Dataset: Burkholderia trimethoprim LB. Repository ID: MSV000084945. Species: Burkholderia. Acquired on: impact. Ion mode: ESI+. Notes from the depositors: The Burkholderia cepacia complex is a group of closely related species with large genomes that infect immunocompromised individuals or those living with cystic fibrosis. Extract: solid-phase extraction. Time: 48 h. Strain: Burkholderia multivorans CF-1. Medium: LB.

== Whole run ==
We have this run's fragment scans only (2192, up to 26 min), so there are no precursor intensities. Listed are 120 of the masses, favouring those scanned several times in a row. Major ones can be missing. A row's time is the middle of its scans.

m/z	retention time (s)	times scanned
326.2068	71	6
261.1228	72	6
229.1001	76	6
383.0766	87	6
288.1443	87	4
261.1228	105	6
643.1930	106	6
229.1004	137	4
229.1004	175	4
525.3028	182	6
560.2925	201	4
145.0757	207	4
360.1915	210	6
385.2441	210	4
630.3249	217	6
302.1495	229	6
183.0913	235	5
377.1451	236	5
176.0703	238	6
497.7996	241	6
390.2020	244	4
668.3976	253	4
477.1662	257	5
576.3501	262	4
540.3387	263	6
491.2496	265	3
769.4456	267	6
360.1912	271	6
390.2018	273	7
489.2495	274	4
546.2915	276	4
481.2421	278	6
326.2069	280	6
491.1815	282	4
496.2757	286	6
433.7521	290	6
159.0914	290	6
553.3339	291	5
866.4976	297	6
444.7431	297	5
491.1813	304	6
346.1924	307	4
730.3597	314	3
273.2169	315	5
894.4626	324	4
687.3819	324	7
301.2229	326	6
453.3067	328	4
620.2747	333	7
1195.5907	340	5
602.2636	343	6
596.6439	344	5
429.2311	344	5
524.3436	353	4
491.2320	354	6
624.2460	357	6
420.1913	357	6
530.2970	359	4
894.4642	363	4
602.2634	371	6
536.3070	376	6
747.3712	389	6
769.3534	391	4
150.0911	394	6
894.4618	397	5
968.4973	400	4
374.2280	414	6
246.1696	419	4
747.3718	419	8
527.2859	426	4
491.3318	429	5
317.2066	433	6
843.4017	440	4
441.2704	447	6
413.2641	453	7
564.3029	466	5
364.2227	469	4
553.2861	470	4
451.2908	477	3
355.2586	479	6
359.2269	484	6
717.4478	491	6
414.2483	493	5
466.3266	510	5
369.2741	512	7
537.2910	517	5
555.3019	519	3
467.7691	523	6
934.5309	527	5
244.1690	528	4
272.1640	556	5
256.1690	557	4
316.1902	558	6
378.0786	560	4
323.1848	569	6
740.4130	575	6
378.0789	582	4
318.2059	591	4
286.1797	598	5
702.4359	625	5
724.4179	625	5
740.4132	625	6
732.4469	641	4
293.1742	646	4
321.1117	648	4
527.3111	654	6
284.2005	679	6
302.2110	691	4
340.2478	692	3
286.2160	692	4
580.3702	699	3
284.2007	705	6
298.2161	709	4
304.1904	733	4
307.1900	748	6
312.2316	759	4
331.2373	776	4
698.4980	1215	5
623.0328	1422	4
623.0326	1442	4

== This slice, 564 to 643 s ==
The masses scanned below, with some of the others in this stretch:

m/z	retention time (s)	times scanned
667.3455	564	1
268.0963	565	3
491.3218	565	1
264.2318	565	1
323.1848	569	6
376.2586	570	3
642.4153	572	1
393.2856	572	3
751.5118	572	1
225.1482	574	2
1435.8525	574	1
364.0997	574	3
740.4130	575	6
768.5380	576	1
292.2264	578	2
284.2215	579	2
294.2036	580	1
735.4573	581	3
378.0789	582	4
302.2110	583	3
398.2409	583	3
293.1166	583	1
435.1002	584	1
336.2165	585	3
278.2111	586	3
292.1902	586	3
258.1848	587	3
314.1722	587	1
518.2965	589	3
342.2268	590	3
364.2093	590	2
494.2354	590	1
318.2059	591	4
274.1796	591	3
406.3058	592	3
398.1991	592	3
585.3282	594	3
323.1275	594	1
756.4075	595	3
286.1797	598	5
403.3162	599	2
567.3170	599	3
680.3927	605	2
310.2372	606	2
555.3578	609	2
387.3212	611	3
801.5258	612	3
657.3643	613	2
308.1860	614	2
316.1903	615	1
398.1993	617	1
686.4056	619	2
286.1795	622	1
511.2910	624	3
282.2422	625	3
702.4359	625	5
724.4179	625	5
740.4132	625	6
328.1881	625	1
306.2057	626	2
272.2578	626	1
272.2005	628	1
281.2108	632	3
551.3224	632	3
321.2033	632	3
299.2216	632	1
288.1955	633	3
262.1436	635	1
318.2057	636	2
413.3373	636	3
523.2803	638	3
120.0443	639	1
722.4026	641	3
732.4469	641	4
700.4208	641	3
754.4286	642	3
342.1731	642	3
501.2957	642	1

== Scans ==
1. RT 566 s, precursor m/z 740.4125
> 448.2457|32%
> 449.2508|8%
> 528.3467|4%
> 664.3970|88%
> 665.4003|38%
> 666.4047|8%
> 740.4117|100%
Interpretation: Ranked ion formulas (unconfirmed): C43H59NNaO8+ 0.09. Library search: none.

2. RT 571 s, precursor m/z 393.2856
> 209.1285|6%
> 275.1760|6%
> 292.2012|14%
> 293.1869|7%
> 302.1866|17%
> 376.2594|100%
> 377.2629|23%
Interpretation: [M+NH4]+ of C21H33N3O3; best candidate, uncertain: CC(C)(C)C(=O)Nc1cc(NC(=O)C(C)(C)C)cc(NC(=O)C(C)(C)C)c1. Class: Benzene and substituted derivatives.
Candidates for C21H33N3O3 [M+NH4]+, with the chance of each:
CC(C)(C)C(=O)Nc1cc(NC(=O)C(C)(C)C)cc(NC(=O)C(C)(C)C)c1, p=0.67
N-[3,5-bis(2-methylbutanoylamino)phenyl]-2-methylbutanamide, CCC(C)C(=O)Nc1cc(NC(=O)C(C)CC)cc(NC(=O)C(C)CC)c1, p=0.05
something else, p=0.28
Fragment ions:
m/z 209.1285 C11H17N2O2+
m/z 275.1760 C16H23N2O2+
m/z 292.2012 C16H26N3O2+
m/z 302.1866 C19H26O3+•
m/z 376.2594 C21H34N3O3+

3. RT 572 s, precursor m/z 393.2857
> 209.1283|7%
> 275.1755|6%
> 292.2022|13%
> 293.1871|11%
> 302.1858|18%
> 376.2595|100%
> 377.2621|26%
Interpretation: [M+NH4]+ of C21H33N3O3; best candidate, uncertain: CC(C)(C)C(=O)Nc1cc(NC(=O)C(C)(C)C)cc(NC(=O)C(C)(C)C)c1.
Candidates for C21H33N3O3 [M+NH4]+, with the chance of each:
CC(C)(C)C(=O)Nc1cc(NC(=O)C(C)(C)C)cc(NC(=O)C(C)(C)C)c1, p=0.67
N-[3,5-bis(2-methylbutanoylamino)phenyl]-2-methylbutanamide, CCC(C)C(=O)Nc1cc(NC(=O)C(C)CC)cc(NC(=O)C(C)CC)c1, p=0.05
something else, p=0.28
Fragment ions:
m/z 209.1283 C11H17N2O2+
m/z 275.1755 C16H23N2O2+
m/z 292.2022 C16H26N3O2+
m/z 376.2595 C21H34N3O3+

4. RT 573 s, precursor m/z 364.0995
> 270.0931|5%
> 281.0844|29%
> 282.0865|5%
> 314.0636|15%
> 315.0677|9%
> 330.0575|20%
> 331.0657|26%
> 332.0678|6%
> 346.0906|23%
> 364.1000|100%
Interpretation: Likely formula C21H17NO3S ([M+H]+, ion C21H18NO3S+).

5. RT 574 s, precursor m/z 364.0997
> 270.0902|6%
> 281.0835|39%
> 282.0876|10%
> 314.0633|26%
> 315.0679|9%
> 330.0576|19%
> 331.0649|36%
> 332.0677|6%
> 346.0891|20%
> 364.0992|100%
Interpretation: Likely formula C21H17NO3S ([M+H]+, ion C21H18NO3S+).
Fragment ions:
m/z 270.0902 C19H12NO+
m/z 281.0835 C20H11NO+•
m/z 314.0633 C20H12NOS+
m/z 330.0576 C20H12NO2S+
m/z 331.0649 C20H13NO2S+•
m/z 346.0891 C21H16NO2S+
m/z 364.0992 C21H18NO3S+ (precursor)

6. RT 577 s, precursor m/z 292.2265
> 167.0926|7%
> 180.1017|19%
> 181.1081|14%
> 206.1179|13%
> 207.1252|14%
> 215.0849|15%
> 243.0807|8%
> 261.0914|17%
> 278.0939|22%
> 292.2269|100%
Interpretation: Likely formula C18H29NO2 ([M+H]+, ion C18H30NO2+).

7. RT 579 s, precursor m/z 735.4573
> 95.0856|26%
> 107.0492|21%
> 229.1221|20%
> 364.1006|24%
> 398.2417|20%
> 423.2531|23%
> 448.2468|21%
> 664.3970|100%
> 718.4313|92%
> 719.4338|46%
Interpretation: Mass differences fit NH3 to 718.4313. Low-mass fragments fit 107.0492 C7H7O+, 95.0856 C7H11+. No formula scored well. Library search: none.

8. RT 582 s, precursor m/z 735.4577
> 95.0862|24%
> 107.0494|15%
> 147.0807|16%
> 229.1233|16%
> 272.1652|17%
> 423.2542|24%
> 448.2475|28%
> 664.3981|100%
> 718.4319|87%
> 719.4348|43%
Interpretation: Mass differences fit NH3 to 718.4319. Low-mass fragments fit 107.0494 C7H7O+. No formula scored well. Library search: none.

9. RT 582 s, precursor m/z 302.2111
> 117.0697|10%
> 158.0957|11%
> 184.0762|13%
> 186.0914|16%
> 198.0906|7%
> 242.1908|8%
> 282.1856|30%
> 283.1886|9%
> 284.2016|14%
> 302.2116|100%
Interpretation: Mass differences fit H2O to 284.2016, C2H4O2 to 242.1908. Low-mass fragments fit 117.0697 C9H9+. No formula scored well. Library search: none.

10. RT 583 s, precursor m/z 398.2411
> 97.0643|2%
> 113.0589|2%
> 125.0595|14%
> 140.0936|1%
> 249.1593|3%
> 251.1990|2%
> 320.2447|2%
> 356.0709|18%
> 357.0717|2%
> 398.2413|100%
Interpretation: Composition C21H33N3NaO3+; not identified further. This ion alone may not settle the call.
Fragment ions:
m/z 97.0643 C6H9O+
m/z 113.0589 C6H9O2+
m/z 125.0595 C7H9O2+
m/z 249.1593 C14H21N2O2+
m/z 251.1990 C14H25N3O+•
m/z 320.2447 C19H32N2O2+•
m/z 398.2413 C21H33N3NaO3+ (precursor)

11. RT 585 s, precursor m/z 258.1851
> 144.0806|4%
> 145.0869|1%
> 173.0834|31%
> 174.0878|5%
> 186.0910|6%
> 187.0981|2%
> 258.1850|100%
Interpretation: Likely HMHQ, CCCCCCCc1[nH]c2ccccc2c(=O)c1C (C17H23NO, [M+H]+). Class: Quinolines and derivatives.
Candidates for C17H23NO [M+H]+, with the chance of each:
HMHQ, CCCCCCCc1[nH]c2ccccc2c(=O)c1C, p=0.83
something else, p=0.17
Fragment ions:
m/z 144.0806 C10H10N+
m/z 173.0834 C11H11NO+•
m/z 186.0910 C12H12NO+ (piece *CCc1[nH]c2ccccc2c(=O)c1C)
m/z 258.1850 C17H24NO+ (precursor)

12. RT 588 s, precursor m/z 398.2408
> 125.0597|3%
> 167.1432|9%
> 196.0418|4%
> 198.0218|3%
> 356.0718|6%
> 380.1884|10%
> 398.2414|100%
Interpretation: Composition C21H33N3NaO3+; not identified further. This ion alone may not settle the call.

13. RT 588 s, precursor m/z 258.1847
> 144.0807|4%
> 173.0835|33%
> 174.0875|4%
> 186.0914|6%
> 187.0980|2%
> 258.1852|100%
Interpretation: Likely HMHQ, CCCCCCCc1[nH]c2ccccc2c(=O)c1C (C17H23NO, [M+H]+).
Candidates for C17H23NO [M+H]+, with the chance of each:
HMHQ, CCCCCCCc1[nH]c2ccccc2c(=O)c1C, p=0.83
something else, p=0.17
Fragment ions:
m/z 144.0807 C10H10N+
m/z 173.0835 C11H11NO+•
m/z 186.0914 C12H12NO+ (piece *CCc1[nH]c2ccccc2c(=O)c1C)
m/z 258.1852 C17H24NO+ (precursor)

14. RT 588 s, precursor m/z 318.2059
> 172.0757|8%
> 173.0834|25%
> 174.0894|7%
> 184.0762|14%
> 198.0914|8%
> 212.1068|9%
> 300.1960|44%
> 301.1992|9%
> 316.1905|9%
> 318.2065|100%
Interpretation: Mass differences fit H2O to 300.1960. No formula scored well. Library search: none.

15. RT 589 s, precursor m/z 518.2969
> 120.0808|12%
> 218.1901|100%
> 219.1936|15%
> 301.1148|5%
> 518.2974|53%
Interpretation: Low-mass fragments fit 120.0808 C8H10N+. No formula scored well. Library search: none.

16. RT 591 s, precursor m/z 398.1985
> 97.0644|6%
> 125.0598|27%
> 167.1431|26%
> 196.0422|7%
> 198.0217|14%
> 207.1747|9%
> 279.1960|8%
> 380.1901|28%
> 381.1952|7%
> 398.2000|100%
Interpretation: Ion formula probably C20H32NO5S+. This scan alone may not settle the call.
Fragment ions:
m/z 97.0644 C6H9O+
m/z 125.0598 C7H9O2+
m/z 167.1431 C11H19O+
m/z 196.0422 C9H10NO2S+
m/z 198.0217 C8H8NO3S+
m/z 207.1747 C14H23O+
m/z 279.1960 C17H27O3+
m/z 398.2000 C20H32NO5S+ (precursor)

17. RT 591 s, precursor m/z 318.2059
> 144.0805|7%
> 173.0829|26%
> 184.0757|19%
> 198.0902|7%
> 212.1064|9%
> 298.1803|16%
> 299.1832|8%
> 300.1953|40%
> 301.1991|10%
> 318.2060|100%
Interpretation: Mass differences fit H2O to 300.1953. Ranked ion formulas (unconfirmed): C19H28NO3+ 0.95. The first would be C19H27NO3 as [M+H]+. Under C19H28NO3+: peaks explained: 300.1953 C19H26NO2+, 144.0805 C10H10N+. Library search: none.

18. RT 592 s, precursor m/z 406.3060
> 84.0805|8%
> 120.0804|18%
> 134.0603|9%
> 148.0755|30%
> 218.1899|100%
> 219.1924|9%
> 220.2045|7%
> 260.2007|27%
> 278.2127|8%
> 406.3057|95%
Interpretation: Ion formula probably C23H40N3O3+.
Fragment ions:
m/z 84.0805 C5H10N+
m/z 120.0804 C8H10N+
m/z 134.0603 C8H8NO+
m/z 148.0755 C9H10NO+
m/z 218.1899 C15H24N+
m/z 260.2007 C17H26NO+
m/z 406.3057 C23H40N3O3+ (precursor)

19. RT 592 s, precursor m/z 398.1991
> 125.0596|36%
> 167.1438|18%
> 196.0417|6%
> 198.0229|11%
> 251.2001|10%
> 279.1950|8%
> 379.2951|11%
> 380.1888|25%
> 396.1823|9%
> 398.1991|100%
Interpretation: Ion formula probably C20H32NO5S+. This scan alone may not settle the call.
Fragment ions:
m/z 125.0596 C7H9O2+
m/z 167.1438 C11H19O+
m/z 196.0417 C9H10NO2S+
m/z 251.2001 C16H27O2+
m/z 279.1950 C17H27O3+
m/z 380.1888 C20H30NO4S+
m/z 398.1991 C20H32NO5S+ (precursor)

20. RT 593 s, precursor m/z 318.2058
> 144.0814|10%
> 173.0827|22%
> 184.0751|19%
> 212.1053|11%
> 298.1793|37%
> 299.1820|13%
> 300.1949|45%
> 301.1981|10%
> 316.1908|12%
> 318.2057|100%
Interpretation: Mass differences fit H2O to 300.1949. No formula scored well. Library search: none.

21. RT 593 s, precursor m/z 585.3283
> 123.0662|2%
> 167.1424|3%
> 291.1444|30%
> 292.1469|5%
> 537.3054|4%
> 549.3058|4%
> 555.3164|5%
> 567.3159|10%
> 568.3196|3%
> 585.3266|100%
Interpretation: Low-mass fragments fit 167.1424 C11H19O+, 123.0662 C5H7N4+. No formula scored well. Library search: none.

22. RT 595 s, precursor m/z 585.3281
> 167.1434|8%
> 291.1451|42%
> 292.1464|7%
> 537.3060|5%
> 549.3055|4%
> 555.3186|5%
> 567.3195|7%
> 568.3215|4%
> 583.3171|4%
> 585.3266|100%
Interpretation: Mass differences fit CH2O to 555.3186. No formula scored well. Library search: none.

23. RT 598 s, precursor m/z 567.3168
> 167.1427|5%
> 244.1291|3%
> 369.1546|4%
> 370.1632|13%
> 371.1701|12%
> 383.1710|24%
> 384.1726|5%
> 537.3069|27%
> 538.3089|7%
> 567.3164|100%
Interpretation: Mass differences fit CH2O to 537.3069. Low-mass fragments fit 167.1427 C11H19O+. No formula scored well. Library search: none.

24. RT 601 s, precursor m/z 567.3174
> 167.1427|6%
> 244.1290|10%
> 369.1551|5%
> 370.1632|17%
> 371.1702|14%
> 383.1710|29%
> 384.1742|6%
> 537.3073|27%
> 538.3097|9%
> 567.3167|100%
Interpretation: Mass differences fit CH2O to 537.3073. Low-mass fragments fit 167.1427 C11H19O+. No formula scored well. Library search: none.

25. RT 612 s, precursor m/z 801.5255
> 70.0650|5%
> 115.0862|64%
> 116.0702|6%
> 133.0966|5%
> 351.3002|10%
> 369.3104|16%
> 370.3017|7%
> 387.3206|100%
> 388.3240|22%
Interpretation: Low-mass fragments fit 116.0702 C5H10NO2+, 115.0862 C5H11N2O+. No formula scored well. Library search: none.

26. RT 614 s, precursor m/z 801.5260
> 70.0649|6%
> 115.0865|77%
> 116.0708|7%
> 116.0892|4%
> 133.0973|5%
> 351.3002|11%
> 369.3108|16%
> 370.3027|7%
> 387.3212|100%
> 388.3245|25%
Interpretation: Low-mass fragments fit 133.0973 C5H13N2O2+, 116.0708 C5H10NO2+, 115.0865 C5H11N2O+, 70.0649 C4H8N+. No formula scored well. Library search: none.

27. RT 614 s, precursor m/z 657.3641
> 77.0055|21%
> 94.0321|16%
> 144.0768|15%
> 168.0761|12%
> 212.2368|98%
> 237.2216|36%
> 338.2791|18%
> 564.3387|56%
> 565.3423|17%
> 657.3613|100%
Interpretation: Low-mass fragments fit 168.0761 C7H10N3O2+, 144.0768 C5H10N3O2+. No formula scored well. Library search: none.

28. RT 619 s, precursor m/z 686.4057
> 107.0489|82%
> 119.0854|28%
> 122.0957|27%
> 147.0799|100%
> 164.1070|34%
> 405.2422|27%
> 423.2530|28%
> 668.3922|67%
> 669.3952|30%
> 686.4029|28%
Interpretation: Low-mass fragments fit 164.1070 C10H14NO+, 147.0799 C10H11O+, 119.0854 C9H11+, 107.0489 C7H7O+. Ranked ion formulas (unconfirmed): C42H56NO7+ 0.32. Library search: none.

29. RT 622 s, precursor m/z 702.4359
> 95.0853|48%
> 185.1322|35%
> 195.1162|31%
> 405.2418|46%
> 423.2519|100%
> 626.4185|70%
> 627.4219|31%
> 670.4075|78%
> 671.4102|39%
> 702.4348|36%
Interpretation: Low-mass fragments fit 95.0853 C7H11+. Ranked ion formulas (unconfirmed): C43H60NO7+ 0.41. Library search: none.

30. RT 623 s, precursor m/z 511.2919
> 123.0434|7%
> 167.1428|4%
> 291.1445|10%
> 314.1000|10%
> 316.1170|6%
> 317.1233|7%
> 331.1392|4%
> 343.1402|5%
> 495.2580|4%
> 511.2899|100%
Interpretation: Low-mass fragments fit 167.1428 C11H19O+, 123.0434 C7H7O2+. No formula scored well. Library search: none.

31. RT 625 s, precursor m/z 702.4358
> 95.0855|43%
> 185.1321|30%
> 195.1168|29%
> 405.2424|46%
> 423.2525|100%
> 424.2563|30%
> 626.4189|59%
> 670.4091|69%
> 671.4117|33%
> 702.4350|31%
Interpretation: Mass differences fit CH4O to 670.4091. Ranked ion formulas (unconfirmed): C43H60NO7+ 0.62. The first would be C43H59NO7 as [M+H]+. Under C43H60NO7+: assigned ions: 670.4091 C42H56NO6+, 626.4189 C41H56NO4+, 423.2525 C27H35O4+, 405.2424 C27H33O3+, 195.1168 C15H15+, 185.1321 C14H17+, 95.0855 C7H11+. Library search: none.

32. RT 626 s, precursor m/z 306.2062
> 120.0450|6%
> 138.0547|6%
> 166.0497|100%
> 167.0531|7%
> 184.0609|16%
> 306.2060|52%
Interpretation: Ion formula probably C18H28NO3+.
Fragment ions:
m/z 120.0450 C7H6NO+
m/z 138.0547 C7H8NO2+
m/z 166.0497 C8H8NO3+
m/z 306.2060 C18H28NO3+ (precursor)

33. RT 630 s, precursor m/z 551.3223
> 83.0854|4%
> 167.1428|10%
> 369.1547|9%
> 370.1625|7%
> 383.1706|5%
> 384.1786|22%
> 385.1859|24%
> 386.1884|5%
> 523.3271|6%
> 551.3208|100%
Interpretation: Mass differences fit CO to 523.3271. Low-mass fragments fit 167.1428 C11H19O+, 83.0854 C6H11+. Ranked ion formulas (unconfirmed): C31H43N4O5+ 0.19. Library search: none.

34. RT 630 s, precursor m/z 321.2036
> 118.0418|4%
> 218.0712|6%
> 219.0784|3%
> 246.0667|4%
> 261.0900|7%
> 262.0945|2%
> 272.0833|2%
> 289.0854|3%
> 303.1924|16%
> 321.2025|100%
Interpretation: Ion formula probably C17H30NaO4+. This scan alone may not settle the call.

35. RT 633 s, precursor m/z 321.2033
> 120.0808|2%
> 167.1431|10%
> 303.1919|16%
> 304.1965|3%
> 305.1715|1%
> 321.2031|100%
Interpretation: Ion formula probably C17H30NaO4+. This scan alone may not settle the call.
Fragment ions:
m/z 167.1431 C11H19O+
m/z 303.1919 C17H28NaO3+
m/z 305.1715 C16H26NaO4+
m/z 321.2031 C17H30NaO4+ (precursor)

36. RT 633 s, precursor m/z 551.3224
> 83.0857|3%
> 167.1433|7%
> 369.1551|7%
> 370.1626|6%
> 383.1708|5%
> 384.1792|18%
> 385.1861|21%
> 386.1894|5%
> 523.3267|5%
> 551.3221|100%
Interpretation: Mass differences fit CO to 523.3267. Low-mass fragments fit 167.1433 C11H19O+, 83.0857 C6H11+. No formula scored well. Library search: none.

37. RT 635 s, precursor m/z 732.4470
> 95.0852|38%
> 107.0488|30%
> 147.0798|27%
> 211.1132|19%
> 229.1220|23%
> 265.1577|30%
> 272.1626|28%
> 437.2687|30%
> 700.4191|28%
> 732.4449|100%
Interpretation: Low-mass fragments fit 147.0798 C10H11O+, 107.0488 C7H7O+, 95.0852 C7H11+. No formula scored well. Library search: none.

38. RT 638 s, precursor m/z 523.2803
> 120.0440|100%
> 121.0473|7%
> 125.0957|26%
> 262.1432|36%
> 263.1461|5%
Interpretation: Ion formula probably C30H39N2O6+. Class: Benzene and substituted derivatives.
Fragment ions:
m/z 120.0440 C7H6NO+
m/z 125.0957 C8H13O+
m/z 262.1432 C15H20NO3+

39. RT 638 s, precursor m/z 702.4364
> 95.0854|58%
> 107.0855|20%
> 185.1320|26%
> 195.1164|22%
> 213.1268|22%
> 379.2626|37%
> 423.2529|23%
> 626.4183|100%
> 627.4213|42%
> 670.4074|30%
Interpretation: Low-mass fragments fit 107.0855 C8H11+, 95.0854 C7H11+. No formula scored well. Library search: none.

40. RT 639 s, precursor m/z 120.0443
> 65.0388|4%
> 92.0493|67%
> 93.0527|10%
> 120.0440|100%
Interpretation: Likely 2-Aminobenzoic acid, Nc1ccccc1C(=O)O or a close isomer (C7H7NO2, [M+H-H2O]+).
Candidates for C7H7NO2 [M+H-H2O]+, with the chance of each:
2-Aminobenzoic acid, Nc1ccccc1C(=O)O, p=0.46
something else, p=0.54
Fragment ions:
m/z 65.0388 C5H5+
m/z 92.0493 C6H6N+
m/z 120.0440 C7H6NO+ (precursor)

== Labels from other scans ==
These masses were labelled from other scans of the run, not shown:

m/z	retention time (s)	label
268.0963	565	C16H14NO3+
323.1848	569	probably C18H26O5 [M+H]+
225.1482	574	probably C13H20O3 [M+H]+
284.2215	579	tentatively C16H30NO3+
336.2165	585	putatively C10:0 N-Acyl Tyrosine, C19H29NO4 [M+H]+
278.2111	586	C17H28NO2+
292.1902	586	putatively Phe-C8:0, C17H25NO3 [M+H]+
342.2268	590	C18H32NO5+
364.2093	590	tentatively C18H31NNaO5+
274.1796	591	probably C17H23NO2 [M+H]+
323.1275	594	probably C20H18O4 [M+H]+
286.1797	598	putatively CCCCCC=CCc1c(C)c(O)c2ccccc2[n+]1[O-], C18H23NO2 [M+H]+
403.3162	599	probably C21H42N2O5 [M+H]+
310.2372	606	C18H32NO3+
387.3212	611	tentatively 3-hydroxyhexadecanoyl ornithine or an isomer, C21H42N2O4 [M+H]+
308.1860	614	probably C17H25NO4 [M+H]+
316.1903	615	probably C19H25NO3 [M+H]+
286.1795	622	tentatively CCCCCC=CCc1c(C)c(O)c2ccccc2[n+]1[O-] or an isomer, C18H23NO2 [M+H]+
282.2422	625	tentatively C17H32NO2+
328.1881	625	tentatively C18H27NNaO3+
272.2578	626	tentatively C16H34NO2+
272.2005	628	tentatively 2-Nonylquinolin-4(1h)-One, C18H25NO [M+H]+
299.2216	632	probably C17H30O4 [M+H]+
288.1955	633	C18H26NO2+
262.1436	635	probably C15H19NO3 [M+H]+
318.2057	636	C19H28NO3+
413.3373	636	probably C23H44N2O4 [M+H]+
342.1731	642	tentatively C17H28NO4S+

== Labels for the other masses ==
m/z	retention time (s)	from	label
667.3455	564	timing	probably [2M+Na]+ of the molecule that gives 323.1848 (C18H26O5)
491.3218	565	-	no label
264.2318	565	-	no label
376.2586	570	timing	probably [M+H]+ of the molecule that gives 393.2856 (C21H33N3O3), usually a lab contaminant
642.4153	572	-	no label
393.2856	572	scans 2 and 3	tentatively CC(C)(C)C(=O)Nc1cc(NC(=O)C(C)(C)C)cc(NC(=O)C(C)(C)C)c1, C21H33N3O3 [M+NH4]+, usually a lab contaminant
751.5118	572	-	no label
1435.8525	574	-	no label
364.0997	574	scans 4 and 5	probably C21H17NO3S [M+H]+
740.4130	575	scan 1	no label
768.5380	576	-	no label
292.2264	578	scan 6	probably C18H29NO2 [M+H]+
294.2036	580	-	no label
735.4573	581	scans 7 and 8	no label
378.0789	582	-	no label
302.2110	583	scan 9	no label
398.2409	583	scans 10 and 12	probably C21H33N3NaO3+
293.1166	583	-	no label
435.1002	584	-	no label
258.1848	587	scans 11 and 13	likely HMHQ, C17H23NO [M+H]+
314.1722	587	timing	probably [M+Na]+ of the molecule that gives 292.1902 (putatively Phe-C8:0)
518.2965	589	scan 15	no label
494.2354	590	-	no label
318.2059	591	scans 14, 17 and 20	no label
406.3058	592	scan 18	tentatively C23H40N3O3+
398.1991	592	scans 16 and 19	tentatively C20H32NO5S+
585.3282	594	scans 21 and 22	no label
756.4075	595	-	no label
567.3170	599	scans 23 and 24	no label
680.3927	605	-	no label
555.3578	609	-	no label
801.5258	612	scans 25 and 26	no label
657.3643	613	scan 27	no label
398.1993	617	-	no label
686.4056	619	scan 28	no label
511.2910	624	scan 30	no label
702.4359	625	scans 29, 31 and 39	no label
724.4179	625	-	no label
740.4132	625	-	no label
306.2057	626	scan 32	tentatively C18H28NO3+
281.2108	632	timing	probably [M+H-H2O]+ of the molecule that gives 299.2216 (C17H30O4)
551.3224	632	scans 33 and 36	no label
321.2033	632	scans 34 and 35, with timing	probably [M+Na]+ of the molecule that gives 299.2216 (C17H30O4)
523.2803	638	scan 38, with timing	probably [2M+H]+ of the molecule that gives 262.1436 (C15H19NO3)
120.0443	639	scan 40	likely 2-Aminobenzoic acid or an isomer, C7H7NO2 [M+H-H2O]+
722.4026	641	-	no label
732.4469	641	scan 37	no label
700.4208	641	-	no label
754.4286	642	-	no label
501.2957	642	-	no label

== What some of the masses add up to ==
- At 569 s, 2 masses probably come from one molecule, C18H26O5: 323.1848 [M+H]+ and 667.3455 [2M+Na]+.
- At 572 s, 2 masses probably come from one molecule, tentatively CC(C)(C)C(=O)Nc1cc(NC(=O)C(C)(C)C)cc(NC(=O)C(C)(C)C)c1 (C21H33N3O3), usually a lab contaminant: 393.2856 [M+NH4]+ and 376.2586 [M+H]+.
- At 586 s, 2 masses probably come from one molecule, putatively Phe-C8:0 (C17H25NO3): 292.1902 [M+H]+ and 314.1722 [M+Na]+.
- At 632 s, 3 masses probably come from one molecule, C17H30O4: 299.2216 [M+H]+, 321.2033 [M+Na]+ and 281.2108 [M+H-H2O]+.
- At 635 s, 2 masses probably come from one molecule, C15H19NO3: 262.1436 [M+H]+ and 523.2803 [2M+H]+.